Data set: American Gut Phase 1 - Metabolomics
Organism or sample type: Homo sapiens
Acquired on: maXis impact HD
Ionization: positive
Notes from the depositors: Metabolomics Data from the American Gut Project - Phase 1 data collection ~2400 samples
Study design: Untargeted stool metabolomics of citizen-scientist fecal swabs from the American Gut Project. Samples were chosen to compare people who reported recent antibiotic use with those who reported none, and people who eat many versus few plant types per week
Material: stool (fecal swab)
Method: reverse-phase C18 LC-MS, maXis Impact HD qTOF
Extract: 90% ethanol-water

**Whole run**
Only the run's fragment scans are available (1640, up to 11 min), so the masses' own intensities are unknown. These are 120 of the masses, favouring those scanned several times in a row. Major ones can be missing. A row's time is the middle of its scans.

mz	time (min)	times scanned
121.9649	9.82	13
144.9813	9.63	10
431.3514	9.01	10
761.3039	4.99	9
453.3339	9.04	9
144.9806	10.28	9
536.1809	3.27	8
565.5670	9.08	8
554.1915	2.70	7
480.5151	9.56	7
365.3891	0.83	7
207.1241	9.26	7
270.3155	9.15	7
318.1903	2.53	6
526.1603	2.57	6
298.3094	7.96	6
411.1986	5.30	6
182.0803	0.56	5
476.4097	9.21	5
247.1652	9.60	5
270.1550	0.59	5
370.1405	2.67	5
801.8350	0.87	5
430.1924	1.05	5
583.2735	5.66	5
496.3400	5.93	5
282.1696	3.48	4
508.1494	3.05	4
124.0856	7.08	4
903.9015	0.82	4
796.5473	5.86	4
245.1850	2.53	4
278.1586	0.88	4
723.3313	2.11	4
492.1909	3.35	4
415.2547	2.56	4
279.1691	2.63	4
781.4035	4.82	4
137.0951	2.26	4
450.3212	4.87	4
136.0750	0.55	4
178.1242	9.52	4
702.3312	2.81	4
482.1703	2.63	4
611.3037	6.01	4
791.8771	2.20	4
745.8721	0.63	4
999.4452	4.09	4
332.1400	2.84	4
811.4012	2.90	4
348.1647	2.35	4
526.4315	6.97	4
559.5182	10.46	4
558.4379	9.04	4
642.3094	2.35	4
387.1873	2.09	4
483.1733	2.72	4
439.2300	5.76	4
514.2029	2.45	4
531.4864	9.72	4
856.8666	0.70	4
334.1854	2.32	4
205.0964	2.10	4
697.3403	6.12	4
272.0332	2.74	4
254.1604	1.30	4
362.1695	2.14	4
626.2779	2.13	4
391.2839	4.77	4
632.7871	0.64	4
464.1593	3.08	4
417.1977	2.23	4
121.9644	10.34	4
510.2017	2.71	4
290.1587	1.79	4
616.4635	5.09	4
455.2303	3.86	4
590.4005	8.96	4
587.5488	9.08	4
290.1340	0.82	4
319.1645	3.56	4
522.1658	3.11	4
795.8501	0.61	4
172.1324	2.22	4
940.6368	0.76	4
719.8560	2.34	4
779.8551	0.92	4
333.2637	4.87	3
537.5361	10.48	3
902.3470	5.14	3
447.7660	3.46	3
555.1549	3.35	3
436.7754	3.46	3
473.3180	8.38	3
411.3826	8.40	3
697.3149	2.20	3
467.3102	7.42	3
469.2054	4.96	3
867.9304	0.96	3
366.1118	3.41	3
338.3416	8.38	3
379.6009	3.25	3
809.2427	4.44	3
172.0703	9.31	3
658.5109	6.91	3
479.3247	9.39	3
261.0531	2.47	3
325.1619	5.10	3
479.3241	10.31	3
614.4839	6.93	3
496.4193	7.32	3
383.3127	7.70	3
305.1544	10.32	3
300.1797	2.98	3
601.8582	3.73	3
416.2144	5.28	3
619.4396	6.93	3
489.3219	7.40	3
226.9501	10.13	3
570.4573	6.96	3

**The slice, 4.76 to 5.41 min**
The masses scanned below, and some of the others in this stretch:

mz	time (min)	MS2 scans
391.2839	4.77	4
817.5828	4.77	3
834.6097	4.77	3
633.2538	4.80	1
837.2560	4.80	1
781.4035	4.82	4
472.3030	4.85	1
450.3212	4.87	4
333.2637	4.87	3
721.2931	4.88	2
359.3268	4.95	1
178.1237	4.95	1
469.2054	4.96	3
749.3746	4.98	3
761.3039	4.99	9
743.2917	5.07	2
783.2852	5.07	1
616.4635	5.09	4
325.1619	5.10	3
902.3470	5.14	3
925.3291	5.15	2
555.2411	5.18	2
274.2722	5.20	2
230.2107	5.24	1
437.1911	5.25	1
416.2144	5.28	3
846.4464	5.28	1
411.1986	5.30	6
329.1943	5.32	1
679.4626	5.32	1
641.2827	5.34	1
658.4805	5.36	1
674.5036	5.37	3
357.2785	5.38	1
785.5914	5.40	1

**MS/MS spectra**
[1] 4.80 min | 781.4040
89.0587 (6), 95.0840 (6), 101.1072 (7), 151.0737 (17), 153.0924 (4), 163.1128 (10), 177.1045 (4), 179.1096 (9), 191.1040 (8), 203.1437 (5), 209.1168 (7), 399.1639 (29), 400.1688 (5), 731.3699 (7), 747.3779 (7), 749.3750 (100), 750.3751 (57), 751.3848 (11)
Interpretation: Tentatively 25-O-Desacetyl rifabutin, COC1C=COC2(C)Oc3c(C)c(O)c4c(O)c(c(C=NN5CCN(C)CC5)c(O)c4c3C2=O)NC(=O)C(C)=CC=CC(C)C(O)C(C)C(O)C(C)C(O)C1C (C41H56N4O11, [M+H]+).
Structure candidates for C41H56N4O11 [M+H]+, most likely first:
  25-O-Desacetyl rifabutin, COC1C=COC2(C)Oc3c(C)c(O)c4c(O)c(c(C=NN5CCN(C)CC5)c(O)c4c3C2=O)NC(=O)C(C)=CC=CC(C)C(O)C(C)C(O)C(C)C(O)C1C: 65%
  none of these: 35%
Peak assignments:
  101.1072 C5H13N2+
  151.0737 C7H9N3O+•
  203.1437 C14H19O+
  209.1168 C12H17O3+
  749.3750 C40H53N4O10+ loss of CH4O

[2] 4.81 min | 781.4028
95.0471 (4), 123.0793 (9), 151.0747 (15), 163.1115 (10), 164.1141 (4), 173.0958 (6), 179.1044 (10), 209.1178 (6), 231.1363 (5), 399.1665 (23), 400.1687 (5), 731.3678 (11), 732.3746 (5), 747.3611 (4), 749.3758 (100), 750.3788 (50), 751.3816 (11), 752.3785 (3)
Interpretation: Tentatively 25-O-Desacetyl rifabutin, COC1C=COC2(C)Oc3c(C)c(O)c4c(O)c(c(C=NN5CCN(C)CC5)c(O)c4c3C2=O)NC(=O)C(C)=CC=CC(C)C(O)C(C)C(O)C(C)C(O)C1C (C41H56N4O11, [M+H]+).
Structure candidates for C41H56N4O11 [M+H]+, most likely first:
  25-O-Desacetyl rifabutin, COC1C=COC2(C)Oc3c(C)c(O)c4c(O)c(c(C=NN5CCN(C)CC5)c(O)c4c3C2=O)NC(=O)C(C)=CC=CC(C)C(O)C(C)C(O)C(C)C(O)C1C: 67%
  none of these: 33%
Peak assignments:
  123.0793 C8H11O+
  151.0747 C9H11O2+
  163.1115 C11H15O+
  173.0958 C12H13O+
  209.1178 C12H17O3+
  731.3678 C40H51N4O9+
  749.3758 C40H53N4O10+ loss of CH4O
  750.3788 C40H54N4O10+•

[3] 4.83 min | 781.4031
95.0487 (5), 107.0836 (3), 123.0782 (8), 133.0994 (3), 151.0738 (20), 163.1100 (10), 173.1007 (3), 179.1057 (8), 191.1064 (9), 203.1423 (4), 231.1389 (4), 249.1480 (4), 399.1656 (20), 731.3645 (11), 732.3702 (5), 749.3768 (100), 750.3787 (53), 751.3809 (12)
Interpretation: Tentatively 25-O-Desacetyl rifabutin, COC1C=COC2(C)Oc3c(C)c(O)c4c(O)c(c(C=NN5CCN(C)CC5)c(O)c4c3C2=O)NC(=O)C(C)=CC=CC(C)C(O)C(C)C(O)C(C)C(O)C1C (C41H56N4O11, [M+H]+).
Structure candidates for C41H56N4O11 [M+H]+, most likely first:
  25-O-Desacetyl rifabutin, COC1C=COC2(C)Oc3c(C)c(O)c4c(O)c(c(C=NN5CCN(C)CC5)c(O)c4c3C2=O)NC(=O)C(C)=CC=CC(C)C(O)C(C)C(O)C(C)C(O)C1C: 67%
  none of these: 33%
Peak assignments:
  95.0487 C6H7O+
  151.0738 C7H9N3O+•
  179.1057 C11H15O2+
  191.1064 C12H15O2+
  731.3645 C40H51N4O9+
  749.3768 C40H53N4O10+ loss of CH4O
  750.3787 C40H54N4O10+•

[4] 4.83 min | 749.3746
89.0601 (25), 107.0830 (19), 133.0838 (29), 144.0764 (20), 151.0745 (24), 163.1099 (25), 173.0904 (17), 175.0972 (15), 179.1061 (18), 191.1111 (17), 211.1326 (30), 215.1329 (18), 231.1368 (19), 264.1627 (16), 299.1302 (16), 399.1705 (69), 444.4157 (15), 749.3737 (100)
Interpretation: By mass alone: 89.0601 C4H9O2+. Commonly read as 89.0601 (polyethylene glycol unit), though other structures fit.

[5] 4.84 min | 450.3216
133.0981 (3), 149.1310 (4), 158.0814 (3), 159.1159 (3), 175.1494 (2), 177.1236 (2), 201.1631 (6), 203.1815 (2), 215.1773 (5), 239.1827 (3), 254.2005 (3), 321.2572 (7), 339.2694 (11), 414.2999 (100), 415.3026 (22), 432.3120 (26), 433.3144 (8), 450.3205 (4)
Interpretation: [M+H]+, C26H43NO5, CC(CCC(=O)NCC(=O)O)C1CCC2C3C(O)CC4CC(O)CCC4(C)C3CCC12C, Glycoursodeoxycholic acid [level 2] Ambiguous: Glycohyodeoxycholic acid (CC(CCC(=O)NCC(=O)O)C1CCC2C3CC(O)C4CC(O)CCC4(C)C3CCC12C) fits too.
Peak assignments:
  158.0814 C7H12NO3+
  201.1631 C15H21+
  321.2572 C24H33+
  339.2694 C24H35O+
  414.2999 C26H40NO3+ loss of 2 H2O
  432.3120 C26H42NO4+ loss of H2O
  450.3205 C26H44NO5+ (precursor)

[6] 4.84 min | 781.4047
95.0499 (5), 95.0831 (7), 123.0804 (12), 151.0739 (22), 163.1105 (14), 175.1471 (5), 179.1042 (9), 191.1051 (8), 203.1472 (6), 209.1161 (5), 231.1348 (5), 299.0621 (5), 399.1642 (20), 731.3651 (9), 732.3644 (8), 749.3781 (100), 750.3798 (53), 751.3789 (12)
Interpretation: Tentatively 25-O-Desacetyl rifabutin, COC1C=COC2(C)Oc3c(C)c(O)c4c(O)c(c(C=NN5CCN(C)CC5)c(O)c4c3C2=O)NC(=O)C(C)=CC=CC(C)C(O)C(C)C(O)C(C)C(O)C1C (C41H56N4O11, [M+H]+).
Structure candidates for C41H56N4O11 [M+H]+, most likely first:
  25-O-Desacetyl rifabutin, COC1C=COC2(C)Oc3c(C)c(O)c4c(O)c(c(C=NN5CCN(C)CC5)c(O)c4c3C2=O)NC(=O)C(C)=CC=CC(C)C(O)C(C)C(O)C(C)C(O)C1C: 66%
  none of these: 34%
Peak assignments:
  95.0499 C6H7O+
  123.0804 C8H11O+
  151.0739 C7H9N3O+•
  163.1105 C11H15O+
  175.1471 C13H19+
  209.1161 C12H17O3+
  231.1348 C10H19N2O4+
  731.3651 C40H51N4O9+
  749.3781 C40H53N4O10+ loss of CH4O
  750.3798 C40H54N4O10+•

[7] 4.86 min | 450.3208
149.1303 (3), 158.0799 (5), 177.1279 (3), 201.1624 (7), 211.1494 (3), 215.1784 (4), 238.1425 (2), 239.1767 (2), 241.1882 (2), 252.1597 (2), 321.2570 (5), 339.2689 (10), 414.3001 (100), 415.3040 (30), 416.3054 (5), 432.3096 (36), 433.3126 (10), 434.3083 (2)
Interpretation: Glycoursodeoxycholic acid, C26H43NO5, [M+H]+, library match (level 2). SMILES C(=O)(O)CNC(=O)CCC(C)C1CCC2C3C(O)CC4CC(O)CCC4(C)C3CCC12C Could also be Glycohyodeoxycholic acid (CC(CCC(=O)NCC(=O)O)C1CCC2C3CC(O)C4CC(O)CCC4(C)C3CCC12C).
Peak assignments:
  158.0799 C7H12NO3+
  177.1279 C12H17O+
  201.1624 C15H21+
  215.1784 C16H23+
  238.1425 C13H20NO3+
  252.1597 C14H22NO3+ loss of C12H22O2
  321.2570 C24H33+
  339.2689 C24H35O+
  414.3001 C26H40NO3+ loss of 2 H2O
  432.3096 C26H42NO4+ loss of H2O

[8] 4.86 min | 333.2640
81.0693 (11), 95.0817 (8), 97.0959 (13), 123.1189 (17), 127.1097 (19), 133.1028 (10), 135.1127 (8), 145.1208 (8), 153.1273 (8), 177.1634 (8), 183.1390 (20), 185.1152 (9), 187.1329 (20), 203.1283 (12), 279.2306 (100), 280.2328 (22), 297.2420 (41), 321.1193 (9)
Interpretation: Likely formula C18H36O5 ([M+H]+, ion C18H37O5+). A better scan would help confirm this.
Structure candidates for C18H36O5 [M+H]+, most likely first:
  Isophloionolic acid, O=C(O)CCCCCCCC(O)C(O)CCCCCCCCO: 6%
  9,10,12-trihydroxyoctadecanoic acid, CCCCCCC(O)CC(O)C(O)CCCCCCCC(=O)O: 4%
  9,10,13-trihydroxystearic acid, CCCCCC(O)CCC(O)C(O)CCCCCCCC(=O)O: 3%
  none of these: 87%
Peak assignments:
  81.0693 C6H9+
  153.1273 C10H17O+
  177.1634 C13H21+
  187.1329 C10H19O3+ loss of C8H18O2
  203.1283 C10H19O4+ loss of C8H18O
  279.2306 C18H31O2+ loss of 3 H2O
  297.2420 C18H33O3+ loss of 2 H2O

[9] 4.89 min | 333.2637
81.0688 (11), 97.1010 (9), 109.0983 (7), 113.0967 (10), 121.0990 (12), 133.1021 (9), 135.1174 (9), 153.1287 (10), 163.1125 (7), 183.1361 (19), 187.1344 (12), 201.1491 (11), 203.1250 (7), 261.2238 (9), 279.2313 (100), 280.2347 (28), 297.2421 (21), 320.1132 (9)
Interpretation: Likely formula C18H36O5 ([M+H]+, ion C18H37O5+). A better scan would help confirm this.
Structure candidates for C18H36O5 [M+H]+, most likely first:
  Isophloionolic acid, O=C(O)CCCCCCCC(O)C(O)CCCCCCCCO: 11%
  9,10,13-trihydroxystearic acid, CCCCCC(O)CCC(O)C(O)CCCCCCCC(=O)O: 5%
  9,10,12-trihydroxyoctadecanoic acid, CCCCCCC(O)CC(O)C(O)CCCCCCCC(=O)O: 4%
  none of these: 80%
Peak assignments:
  81.0688 C6H9+
  97.1010 C7H13+
  113.0967 C7H13O+
  135.1174 C10H15+
  201.1491 C11H21O3+ loss of C7H16O2
  279.2313 C18H31O2+ loss of 3 H2O
  297.2421 C18H33O3+ loss of 2 H2O

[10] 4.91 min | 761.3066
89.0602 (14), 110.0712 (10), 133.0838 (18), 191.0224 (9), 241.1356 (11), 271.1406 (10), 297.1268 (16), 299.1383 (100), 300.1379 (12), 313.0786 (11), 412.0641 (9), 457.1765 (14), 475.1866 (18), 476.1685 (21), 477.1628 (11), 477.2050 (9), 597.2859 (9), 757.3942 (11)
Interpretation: Tentative composition C39H45N4O12+. A better scan would help confirm this.
Structure candidates for C39H44N4O12 [M+H]+, most likely first:
  Bilirubin glucuronide, C=CC1=C(C)C(=Cc2[nH]c(Cc3[nH]c(C=C4NC(=O)C(C)=C4C=C)c(C)c3CCC(=O)O)c(CCC(=O)OC3OC(C(=O)O)C(O)C(O)C3O)c2C)NC1=O: 11%
  mono(glucosyluronic acid)bilirubin, C=CC1=C(C)C(=Cc2[nH]c(Cc3[nH]c(C=C4NC(=O)C(C)=C4C=C)c(C)c3CCC(=O)OC3OC(C(=O)O)C(O)C(O)C3O)c(CCC(=O)O)c2C)NC1=O: 8%
  C=CC1=C(C)C(=Cc2[nH]c(Cc3[nH]c(C=C4NC(=O)C(C)=C4C=C)c(C)c3CCC(=O)O)c(CCC(=O)OC3C(O)OC(C(=O)O)C(O)C3O)c2C)NC1=O: 3%
  none of these: 78%
Peak assignments:
  89.0602 C4H9O2+
  110.0712 C5H8N3+
  271.1406 C11H19N4O4+
  299.1383 C17H19N2O3+
  476.1685 C27H26NO7+

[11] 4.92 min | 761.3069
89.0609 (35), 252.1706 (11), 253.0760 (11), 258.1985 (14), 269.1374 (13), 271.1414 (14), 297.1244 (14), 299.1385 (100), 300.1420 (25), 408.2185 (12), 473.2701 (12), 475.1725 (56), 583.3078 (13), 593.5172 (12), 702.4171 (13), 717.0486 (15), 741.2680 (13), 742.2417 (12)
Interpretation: Tentative composition C39H45N4O12+. A better scan would help confirm this.
Structure candidates for C39H44N4O12 [M+H]+, most likely first:
  Bilirubin glucuronide, C=CC1=C(C)C(=Cc2[nH]c(Cc3[nH]c(C=C4NC(=O)C(C)=C4C=C)c(C)c3CCC(=O)O)c(CCC(=O)OC3OC(C(=O)O)C(O)C(O)C3O)c2C)NC1=O: 11%
  mono(glucosyluronic acid)bilirubin, C=CC1=C(C)C(=Cc2[nH]c(Cc3[nH]c(C=C4NC(=O)C(C)=C4C=C)c(C)c3CCC(=O)OC3OC(C(=O)O)C(O)C(O)C3O)c(CCC(=O)O)c2C)NC1=O: 8%
  C=CC1=C(C)C(=Cc2[nH]c(Cc3[nH]c(C=C4NC(=O)C(C)=C4C=C)c(C)c3CCC(=O)O)c(CCC(=O)OC3C(O)OC(C(=O)O)C(O)C3O)c2C)NC1=O: 3%
  none of these: 78%
Peak assignments:
  252.1706 C13H22N3O2+
  258.1985 C18H26O+•
  269.1374 C14H21O5+
  271.1414 C13H21NO5+•
  297.1244 C17H17N2O3+
  299.1385 C17H19N2O3+

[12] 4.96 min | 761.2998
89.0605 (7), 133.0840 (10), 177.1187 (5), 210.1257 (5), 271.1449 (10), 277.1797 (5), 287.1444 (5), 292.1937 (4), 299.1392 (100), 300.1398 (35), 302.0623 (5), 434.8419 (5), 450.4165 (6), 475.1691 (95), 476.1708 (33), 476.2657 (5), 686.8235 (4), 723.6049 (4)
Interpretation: [M+H]+ of C39H44N4O12; a weak lead is Bilirubin glucuronide, C=CC1=C(C)C(=Cc2[nH]c(Cc3[nH]c(C=C4NC(=O)C(C)=C4C=C)c(C)c3CCC(=O)O)c(CCC(=O)OC3OC(C(=O)O)C(O)C(O)C3O)c2C)NC1=O or something close to it. Likely class: Tetrapyrroles and derivatives.
Structure candidates for C39H44N4O12 [M+H]+, most likely first:
  Bilirubin glucuronide, C=CC1=C(C)C(=Cc2[nH]c(Cc3[nH]c(C=C4NC(=O)C(C)=C4C=C)c(C)c3CCC(=O)O)c(CCC(=O)OC3OC(C(=O)O)C(O)C(O)C3O)c2C)NC1=O: 23%
  mono(glucosyluronic acid)bilirubin, C=CC1=C(C)C(=Cc2[nH]c(Cc3[nH]c(C=C4NC(=O)C(C)=C4C=C)c(C)c3CCC(=O)OC3OC(C(=O)O)C(O)C(O)C3O)c(CCC(=O)O)c2C)NC1=O: 21%
  C=CC1=C(C)C(=Cc2[nH]c(Cc3[nH]c(C=C4NC(=O)C(C)=C4C=C)c(C)c3CCC(=O)O)c(CCC(=O)OC3C(O)C(O)OC(C(=O)O)C3O)c2C)NC1=O: 3%
  C=CC1=C(C)C(=Cc2[nH]c(Cc3[nH]c(C=C4NC(=O)C(C)=C4C=C)c(C)c3CCC(=O)O)c(CCC(=O)OC3C(O)OC(C(=O)O)C(O)C3O)c2C)NC1=O: 3%
  none of these: 50%
Peak assignments:
  89.0605 C4H9O2+
  271.1449 C16H19N2O2+
  277.1797 C17H25O3+
  287.1444 C9H23N2O8+
  299.1392 C17H19N2O3+
  302.0623 C10H12N3O8+

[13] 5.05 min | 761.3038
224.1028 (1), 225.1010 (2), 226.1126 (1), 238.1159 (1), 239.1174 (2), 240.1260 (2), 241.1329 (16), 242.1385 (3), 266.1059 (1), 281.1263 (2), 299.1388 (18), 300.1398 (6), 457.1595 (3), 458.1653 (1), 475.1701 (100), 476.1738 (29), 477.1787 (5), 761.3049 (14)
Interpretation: Likely formula C39H44N4O12 ([M+H]+, ion C39H45N4O12+).
Structure candidates for C39H44N4O12 [M+H]+, most likely first:
  Bilirubin glucuronide, C=CC1=C(C)C(=Cc2[nH]c(Cc3[nH]c(C=C4NC(=O)C(C)=C4C=C)c(C)c3CCC(=O)O)c(CCC(=O)OC3OC(C(=O)O)C(O)C(O)C3O)c2C)NC1=O: 22%
  mono(glucosyluronic acid)bilirubin, C=CC1=C(C)C(=Cc2[nH]c(Cc3[nH]c(C=C4NC(=O)C(C)=C4C=C)c(C)c3CCC(=O)OC3OC(C(=O)O)C(O)C(O)C3O)c(CCC(=O)O)c2C)NC1=O: 13%
  C=CC1=C(C)C(=Cc2[nH]c(Cc3[nH]c(C=C4NC(=O)C(C)=C4C=C)c(C)c3CCC(=O)O)c(CCC(=O)OC3C(O)OC(C(=O)O)C(O)C3O)c2C)NC1=O: 12%
  C=CC1=C(C)C(=Cc2[nH]c(Cc3[nH]c(C=C4NC(=O)C(C)=C4C=C)c(C)c3CCC(=O)OC3C(O)C(O)OC(C(=O)O)C3O)c(CCC(=O)O)c2C)NC1=O: 4%
  C=CC1=C(C)C(=Cc2[nH]c(Cc3[nH]c(C=C4NC(=O)C(C)=C4C=C)c(C)c3CCC(=O)O)c(CCC(=O)OC3C(O)C(O)OC(C(=O)O)C3O)c2C)NC1=O: 3%
  none of these: 46%
Peak assignments:
  241.1329 C15H17N2O+
  299.1388 C17H19N2O3+
  475.1701 C23H27N2O9+
  761.3049 C39H45N4O12+ (precursor)

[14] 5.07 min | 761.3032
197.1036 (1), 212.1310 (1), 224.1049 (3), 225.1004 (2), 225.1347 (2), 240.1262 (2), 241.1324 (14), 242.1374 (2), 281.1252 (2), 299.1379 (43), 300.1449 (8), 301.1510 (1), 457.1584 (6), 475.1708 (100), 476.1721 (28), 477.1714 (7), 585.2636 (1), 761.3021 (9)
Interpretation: Likely formula C39H44N4O12 ([M+H]+, ion C39H45N4O12+).
Structure candidates for C39H44N4O12 [M+H]+, most likely first:
  Bilirubin glucuronide, C=CC1=C(C)C(=Cc2[nH]c(Cc3[nH]c(C=C4NC(=O)C(C)=C4C=C)c(C)c3CCC(=O)O)c(CCC(=O)OC3OC(C(=O)O)C(O)C(O)C3O)c2C)NC1=O: 22%
  mono(glucosyluronic acid)bilirubin, C=CC1=C(C)C(=Cc2[nH]c(Cc3[nH]c(C=C4NC(=O)C(C)=C4C=C)c(C)c3CCC(=O)OC3OC(C(=O)O)C(O)C(O)C3O)c(CCC(=O)O)c2C)NC1=O: 13%
  C=CC1=C(C)C(=Cc2[nH]c(Cc3[nH]c(C=C4NC(=O)C(C)=C4C=C)c(C)c3CCC(=O)O)c(CCC(=O)OC3C(O)OC(C(=O)O)C(O)C3O)c2C)NC1=O: 12%
  C=CC1=C(C)C(=Cc2[nH]c(Cc3[nH]c(C=C4NC(=O)C(C)=C4C=C)c(C)c3CCC(=O)OC3C(O)C(O)OC(C(=O)O)C3O)c(CCC(=O)O)c2C)NC1=O: 4%
  C=CC1=C(C)C(=Cc2[nH]c(Cc3[nH]c(C=C4NC(=O)C(C)=C4C=C)c(C)c3CCC(=O)O)c(CCC(=O)OC3C(O)C(O)OC(C(=O)O)C3O)c2C)NC1=O: 3%
  none of these: 46%
Peak assignments:
  241.1324 C15H17N2O+
  299.1379 C17H19N2O3+
  300.1449 C14H22NO6+
  475.1708 C23H27N2O9+
  761.3021 C39H45N4O12+ (precursor)

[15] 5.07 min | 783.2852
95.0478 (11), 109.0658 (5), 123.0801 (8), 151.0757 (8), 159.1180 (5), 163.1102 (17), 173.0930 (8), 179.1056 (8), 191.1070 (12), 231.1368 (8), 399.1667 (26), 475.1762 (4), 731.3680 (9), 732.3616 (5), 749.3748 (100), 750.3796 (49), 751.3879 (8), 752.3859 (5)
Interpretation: Elutes with scan 12, and the two masses fit one molecule, C39H44N4O12, as [M+H]+ there and [M+Na]+ here. That would make the ion C39H44N4NaO12+.

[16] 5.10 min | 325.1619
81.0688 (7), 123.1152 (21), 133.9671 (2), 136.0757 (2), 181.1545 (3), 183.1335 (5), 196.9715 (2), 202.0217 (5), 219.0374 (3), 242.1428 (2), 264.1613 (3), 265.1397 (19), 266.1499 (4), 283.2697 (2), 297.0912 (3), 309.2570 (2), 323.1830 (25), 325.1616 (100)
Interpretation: Tentative composition C15H26NaO6+. A better scan would help confirm this.

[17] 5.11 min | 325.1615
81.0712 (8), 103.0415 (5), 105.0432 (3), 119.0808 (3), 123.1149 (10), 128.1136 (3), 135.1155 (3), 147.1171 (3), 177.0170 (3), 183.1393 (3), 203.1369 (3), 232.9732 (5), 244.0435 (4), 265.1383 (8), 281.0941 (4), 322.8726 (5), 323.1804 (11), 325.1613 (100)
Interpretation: Tentative composition C15H26NaO6+. A better scan would help confirm this.

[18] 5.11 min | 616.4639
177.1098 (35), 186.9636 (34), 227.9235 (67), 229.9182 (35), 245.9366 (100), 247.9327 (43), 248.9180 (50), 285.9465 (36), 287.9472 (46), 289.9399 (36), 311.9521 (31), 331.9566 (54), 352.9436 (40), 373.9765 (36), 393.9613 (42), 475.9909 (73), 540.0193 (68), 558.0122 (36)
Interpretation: Tentative composition C30H66NO11+. A better scan would help confirm this. Much of the strong signal is not assigned to this ion.

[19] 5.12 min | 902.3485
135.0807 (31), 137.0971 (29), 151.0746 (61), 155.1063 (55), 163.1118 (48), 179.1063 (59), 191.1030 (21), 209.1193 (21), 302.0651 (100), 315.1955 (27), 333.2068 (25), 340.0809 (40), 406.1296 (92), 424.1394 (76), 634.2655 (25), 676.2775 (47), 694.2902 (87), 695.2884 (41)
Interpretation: Likely formula C44H55NO19 ([M+H]+, ion C44H56NO19+). Likely class: Naphthofurans.
Peak assignments:
  135.0807 C9H11O+
  151.0746 C9H11O2+
  155.1063 C9H15O2+
  163.1118 C11H15O+
  179.1063 C11H15O2+
  209.1193 C15H15N+•
  302.0651 C15H12NO6+
  315.1955 C20H27O3+
  333.2068 C20H29O4+
  340.0809 C18H14NO6+
  406.1296 C23H20NO6+
  424.1394 C23H22NO7+
  694.2902 C30H48NO17+
  695.2884 C34H47O15+

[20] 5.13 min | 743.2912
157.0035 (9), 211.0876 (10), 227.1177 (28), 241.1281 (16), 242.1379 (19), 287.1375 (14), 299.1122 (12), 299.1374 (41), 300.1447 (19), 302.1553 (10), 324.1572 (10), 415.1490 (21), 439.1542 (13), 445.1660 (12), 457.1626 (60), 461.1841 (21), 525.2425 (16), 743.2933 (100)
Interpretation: Tentative composition C39H43N4O11+.
Peak assignments:
  227.1177 C14H15N2O+
  242.1379 C12H20NO4+
  287.1375 C16H19N2O3+
  299.1374 C17H19N2O3+
  300.1447 C14H22NO6+
  302.1553 C9H24N3O8+
  415.1490 C21H23N2O7+
  439.1542 C28H23O5+
  743.2933 C39H43N4O11+ (precursor)

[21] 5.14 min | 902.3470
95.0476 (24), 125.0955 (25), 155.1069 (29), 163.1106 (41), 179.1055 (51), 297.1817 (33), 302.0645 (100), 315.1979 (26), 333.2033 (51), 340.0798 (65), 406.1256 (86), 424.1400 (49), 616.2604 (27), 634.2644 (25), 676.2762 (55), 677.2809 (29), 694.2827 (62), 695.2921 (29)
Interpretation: Likely formula C44H55NO19 ([M+H]+, ion C44H56NO19+). Likely class: Naphthofurans.
Peak assignments:
  125.0955 C8H13O+
  155.1069 C9H15O2+
  163.1106 C11H15O+
  179.1055 C11H15O2+
  302.0645 C15H12NO6+
  315.1979 C23H25N+•
  333.2033 C20H29O4+
  340.0798 C18H14NO6+
  424.1400 C23H22NO7+
  616.2604 C28H42NO14+
  634.2644 C35H40NO10+
  694.2827 C37H44NO12+

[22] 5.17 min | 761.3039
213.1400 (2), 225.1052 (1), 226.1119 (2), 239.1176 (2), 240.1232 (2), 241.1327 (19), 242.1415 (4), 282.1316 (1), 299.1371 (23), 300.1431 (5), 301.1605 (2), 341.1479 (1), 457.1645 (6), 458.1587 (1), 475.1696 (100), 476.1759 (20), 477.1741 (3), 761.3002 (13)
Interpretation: Likely formula C39H44N4O12 ([M+H]+, ion C39H45N4O12+).
Structure candidates for C39H44N4O12 [M+H]+, most likely first:
  Bilirubin glucuronide, C=CC1=C(C)C(=Cc2[nH]c(Cc3[nH]c(C=C4NC(=O)C(C)=C4C=C)c(C)c3CCC(=O)O)c(CCC(=O)OC3OC(C(=O)O)C(O)C(O)C3O)c2C)NC1=O: 22%
  mono(glucosyluronic acid)bilirubin, C=CC1=C(C)C(=Cc2[nH]c(Cc3[nH]c(C=C4NC(=O)C(C)=C4C=C)c(C)c3CCC(=O)OC3OC(C(=O)O)C(O)C(O)C3O)c(CCC(=O)O)c2C)NC1=O: 13%
  C=CC1=C(C)C(=Cc2[nH]c(Cc3[nH]c(C=C4NC(=O)C(C)=C4C=C)c(C)c3CCC(=O)O)c(CCC(=O)OC3C(O)OC(C(=O)O)C(O)C3O)c2C)NC1=O: 12%
  C=CC1=C(C)C(=Cc2[nH]c(Cc3[nH]c(C=C4NC(=O)C(C)=C4C=C)c(C)c3CCC(=O)OC3C(O)C(O)OC(C(=O)O)C3O)c(CCC(=O)O)c2C)NC1=O: 4%
  C=CC1=C(C)C(=Cc2[nH]c(Cc3[nH]c(C=C4NC(=O)C(C)=C4C=C)c(C)c3CCC(=O)O)c(CCC(=O)OC3C(O)C(O)OC(C(=O)O)C3O)c2C)NC1=O: 3%
  none of these: 46%
Peak assignments:
  241.1327 C15H17N2O+
  299.1371 C17H19N2O3+
  457.1645 C28H25O6+
  475.1696 C23H27N2O9+
  761.3002 C39H45N4O12+ (precursor)

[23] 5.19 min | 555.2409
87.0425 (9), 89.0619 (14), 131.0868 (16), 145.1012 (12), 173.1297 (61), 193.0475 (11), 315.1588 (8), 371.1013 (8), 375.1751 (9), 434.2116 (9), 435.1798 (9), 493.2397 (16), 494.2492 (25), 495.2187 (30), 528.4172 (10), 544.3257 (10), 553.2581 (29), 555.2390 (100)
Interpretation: Tentative composition C25H40NaO12+. A better scan would help confirm this.
Peak assignments:
  145.1012 C11H13+
  193.0475 C8H10NaO4+
  375.1751 C19H28NaO6+ loss of C6H12O6
  493.2397 C24H38NaO9+ loss of CH2O3
  494.2492 C24H39NaO9+•
  495.2187 C23H36NaO10+ loss of C2H4O2
  555.2390 C25H40NaO12+ (precursor)

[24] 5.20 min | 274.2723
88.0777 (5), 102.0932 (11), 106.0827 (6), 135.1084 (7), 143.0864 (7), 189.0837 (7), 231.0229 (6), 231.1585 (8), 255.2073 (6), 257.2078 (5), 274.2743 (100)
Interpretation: Tentative composition C16H36NO2+. A better scan would help confirm this.

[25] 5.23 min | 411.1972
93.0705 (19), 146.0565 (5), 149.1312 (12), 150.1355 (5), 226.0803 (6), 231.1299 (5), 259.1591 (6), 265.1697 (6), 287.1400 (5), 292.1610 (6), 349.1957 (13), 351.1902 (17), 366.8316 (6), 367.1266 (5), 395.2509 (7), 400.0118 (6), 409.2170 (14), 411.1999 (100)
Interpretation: Tentative composition C19H32NaO8+. A better scan would help confirm this.

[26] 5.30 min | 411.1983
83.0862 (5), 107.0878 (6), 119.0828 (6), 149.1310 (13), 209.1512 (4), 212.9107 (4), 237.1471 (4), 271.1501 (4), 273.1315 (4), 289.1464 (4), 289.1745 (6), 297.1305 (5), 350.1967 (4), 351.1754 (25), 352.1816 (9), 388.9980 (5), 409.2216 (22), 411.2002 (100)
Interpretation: Tentative composition C19H32NaO8+.

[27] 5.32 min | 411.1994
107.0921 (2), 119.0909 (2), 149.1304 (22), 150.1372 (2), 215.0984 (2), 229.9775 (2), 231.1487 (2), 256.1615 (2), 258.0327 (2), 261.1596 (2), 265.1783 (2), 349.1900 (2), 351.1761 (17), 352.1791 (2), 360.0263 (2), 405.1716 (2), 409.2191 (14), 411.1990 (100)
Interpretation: Tentative composition C19H32NaO8+.
Peak assignments:
  351.1761 C17H28NaO6+ loss of C2H4O2
  411.1990 C19H32NaO8+ (precursor)

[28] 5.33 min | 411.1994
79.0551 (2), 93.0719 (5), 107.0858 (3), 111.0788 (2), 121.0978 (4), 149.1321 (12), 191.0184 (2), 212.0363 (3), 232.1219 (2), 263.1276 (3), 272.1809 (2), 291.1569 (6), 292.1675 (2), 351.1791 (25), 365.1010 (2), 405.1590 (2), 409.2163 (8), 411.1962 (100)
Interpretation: Tentative composition C19H32NaO8+. A better scan would help confirm this.
Peak assignments:
  107.0858 C8H11+
  149.1321 C11H17+
  191.0184 C6H7O7+
  411.1962 C19H32NaO8+ (precursor)

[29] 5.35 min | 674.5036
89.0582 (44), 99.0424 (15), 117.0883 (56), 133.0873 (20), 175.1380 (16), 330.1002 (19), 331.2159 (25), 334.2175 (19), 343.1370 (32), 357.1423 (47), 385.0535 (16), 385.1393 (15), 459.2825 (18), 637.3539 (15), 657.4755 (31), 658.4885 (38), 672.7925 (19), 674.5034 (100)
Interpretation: Tentative composition C33H72NO12+. A better scan would help confirm this.

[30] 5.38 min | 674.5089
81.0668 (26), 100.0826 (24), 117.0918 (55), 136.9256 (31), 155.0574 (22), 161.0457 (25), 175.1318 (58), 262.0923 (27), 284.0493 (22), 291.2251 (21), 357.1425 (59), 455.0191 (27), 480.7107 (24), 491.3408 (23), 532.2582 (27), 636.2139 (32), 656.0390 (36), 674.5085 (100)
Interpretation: Tentative composition C33H72NO12+. A better scan would help confirm this. Much of the strong signal is not assigned to this ion.

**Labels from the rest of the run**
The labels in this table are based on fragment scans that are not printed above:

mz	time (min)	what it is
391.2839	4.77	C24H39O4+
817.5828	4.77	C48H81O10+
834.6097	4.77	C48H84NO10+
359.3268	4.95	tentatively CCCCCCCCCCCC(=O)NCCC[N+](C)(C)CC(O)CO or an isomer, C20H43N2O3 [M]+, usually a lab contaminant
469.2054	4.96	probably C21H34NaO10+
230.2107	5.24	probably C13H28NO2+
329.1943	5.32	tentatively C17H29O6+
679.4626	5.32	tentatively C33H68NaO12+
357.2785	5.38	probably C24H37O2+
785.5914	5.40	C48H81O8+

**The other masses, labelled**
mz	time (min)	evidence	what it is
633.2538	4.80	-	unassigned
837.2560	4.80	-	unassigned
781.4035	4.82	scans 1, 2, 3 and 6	tentatively 25-O-Desacetyl rifabutin, C41H56N4O11 [M+H]+
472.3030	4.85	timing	probably [M+Na]+ of the molecule that gives 450.3212 (putatively Glycoursodeoxycholic acid or an isomer)
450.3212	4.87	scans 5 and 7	putatively Glycoursodeoxycholic acid or an isomer, C26H43NO5 [M+H]+
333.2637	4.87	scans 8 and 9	probably C18H36O5 [M+H]+
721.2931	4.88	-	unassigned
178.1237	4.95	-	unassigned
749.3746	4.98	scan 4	unassigned
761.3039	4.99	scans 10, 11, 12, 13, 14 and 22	tentatively Bilirubin glucuronide or an isomer, C39H44N4O12 [M+H]+
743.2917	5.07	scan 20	tentatively C39H43N4O11+
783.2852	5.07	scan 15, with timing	probably [M+Na]+ of the molecule that gives 761.3039 (tentatively Bilirubin glucuronide or an isomer)
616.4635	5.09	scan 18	tentatively C30H66NO11+ (the spectrum may be mixed)
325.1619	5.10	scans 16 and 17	tentatively C15H26NaO6+
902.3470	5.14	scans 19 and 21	probably C44H55NO19 [M+H]+
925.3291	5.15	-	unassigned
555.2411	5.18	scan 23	tentatively C25H40NaO12+
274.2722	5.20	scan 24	tentatively C16H36NO2+
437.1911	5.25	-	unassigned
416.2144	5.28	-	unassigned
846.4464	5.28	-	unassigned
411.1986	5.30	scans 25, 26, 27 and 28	tentatively C19H32NaO8+
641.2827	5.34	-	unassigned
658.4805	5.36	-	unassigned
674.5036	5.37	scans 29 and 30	tentatively C33H72NO12+

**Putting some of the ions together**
- At 4.87 min, 2 masses probably come from one molecule, putatively Glycoursodeoxycholic acid or an isomer (C26H43NO5): 450.3212 [M+H]+ and 472.3030 [M+Na]+.
- At 4.99 min, 2 masses probably come from one molecule, tentatively Bilirubin glucuronide or an isomer (C39H44N4O12): 761.3039 [M+H]+ and 783.2852 [M+Na]+.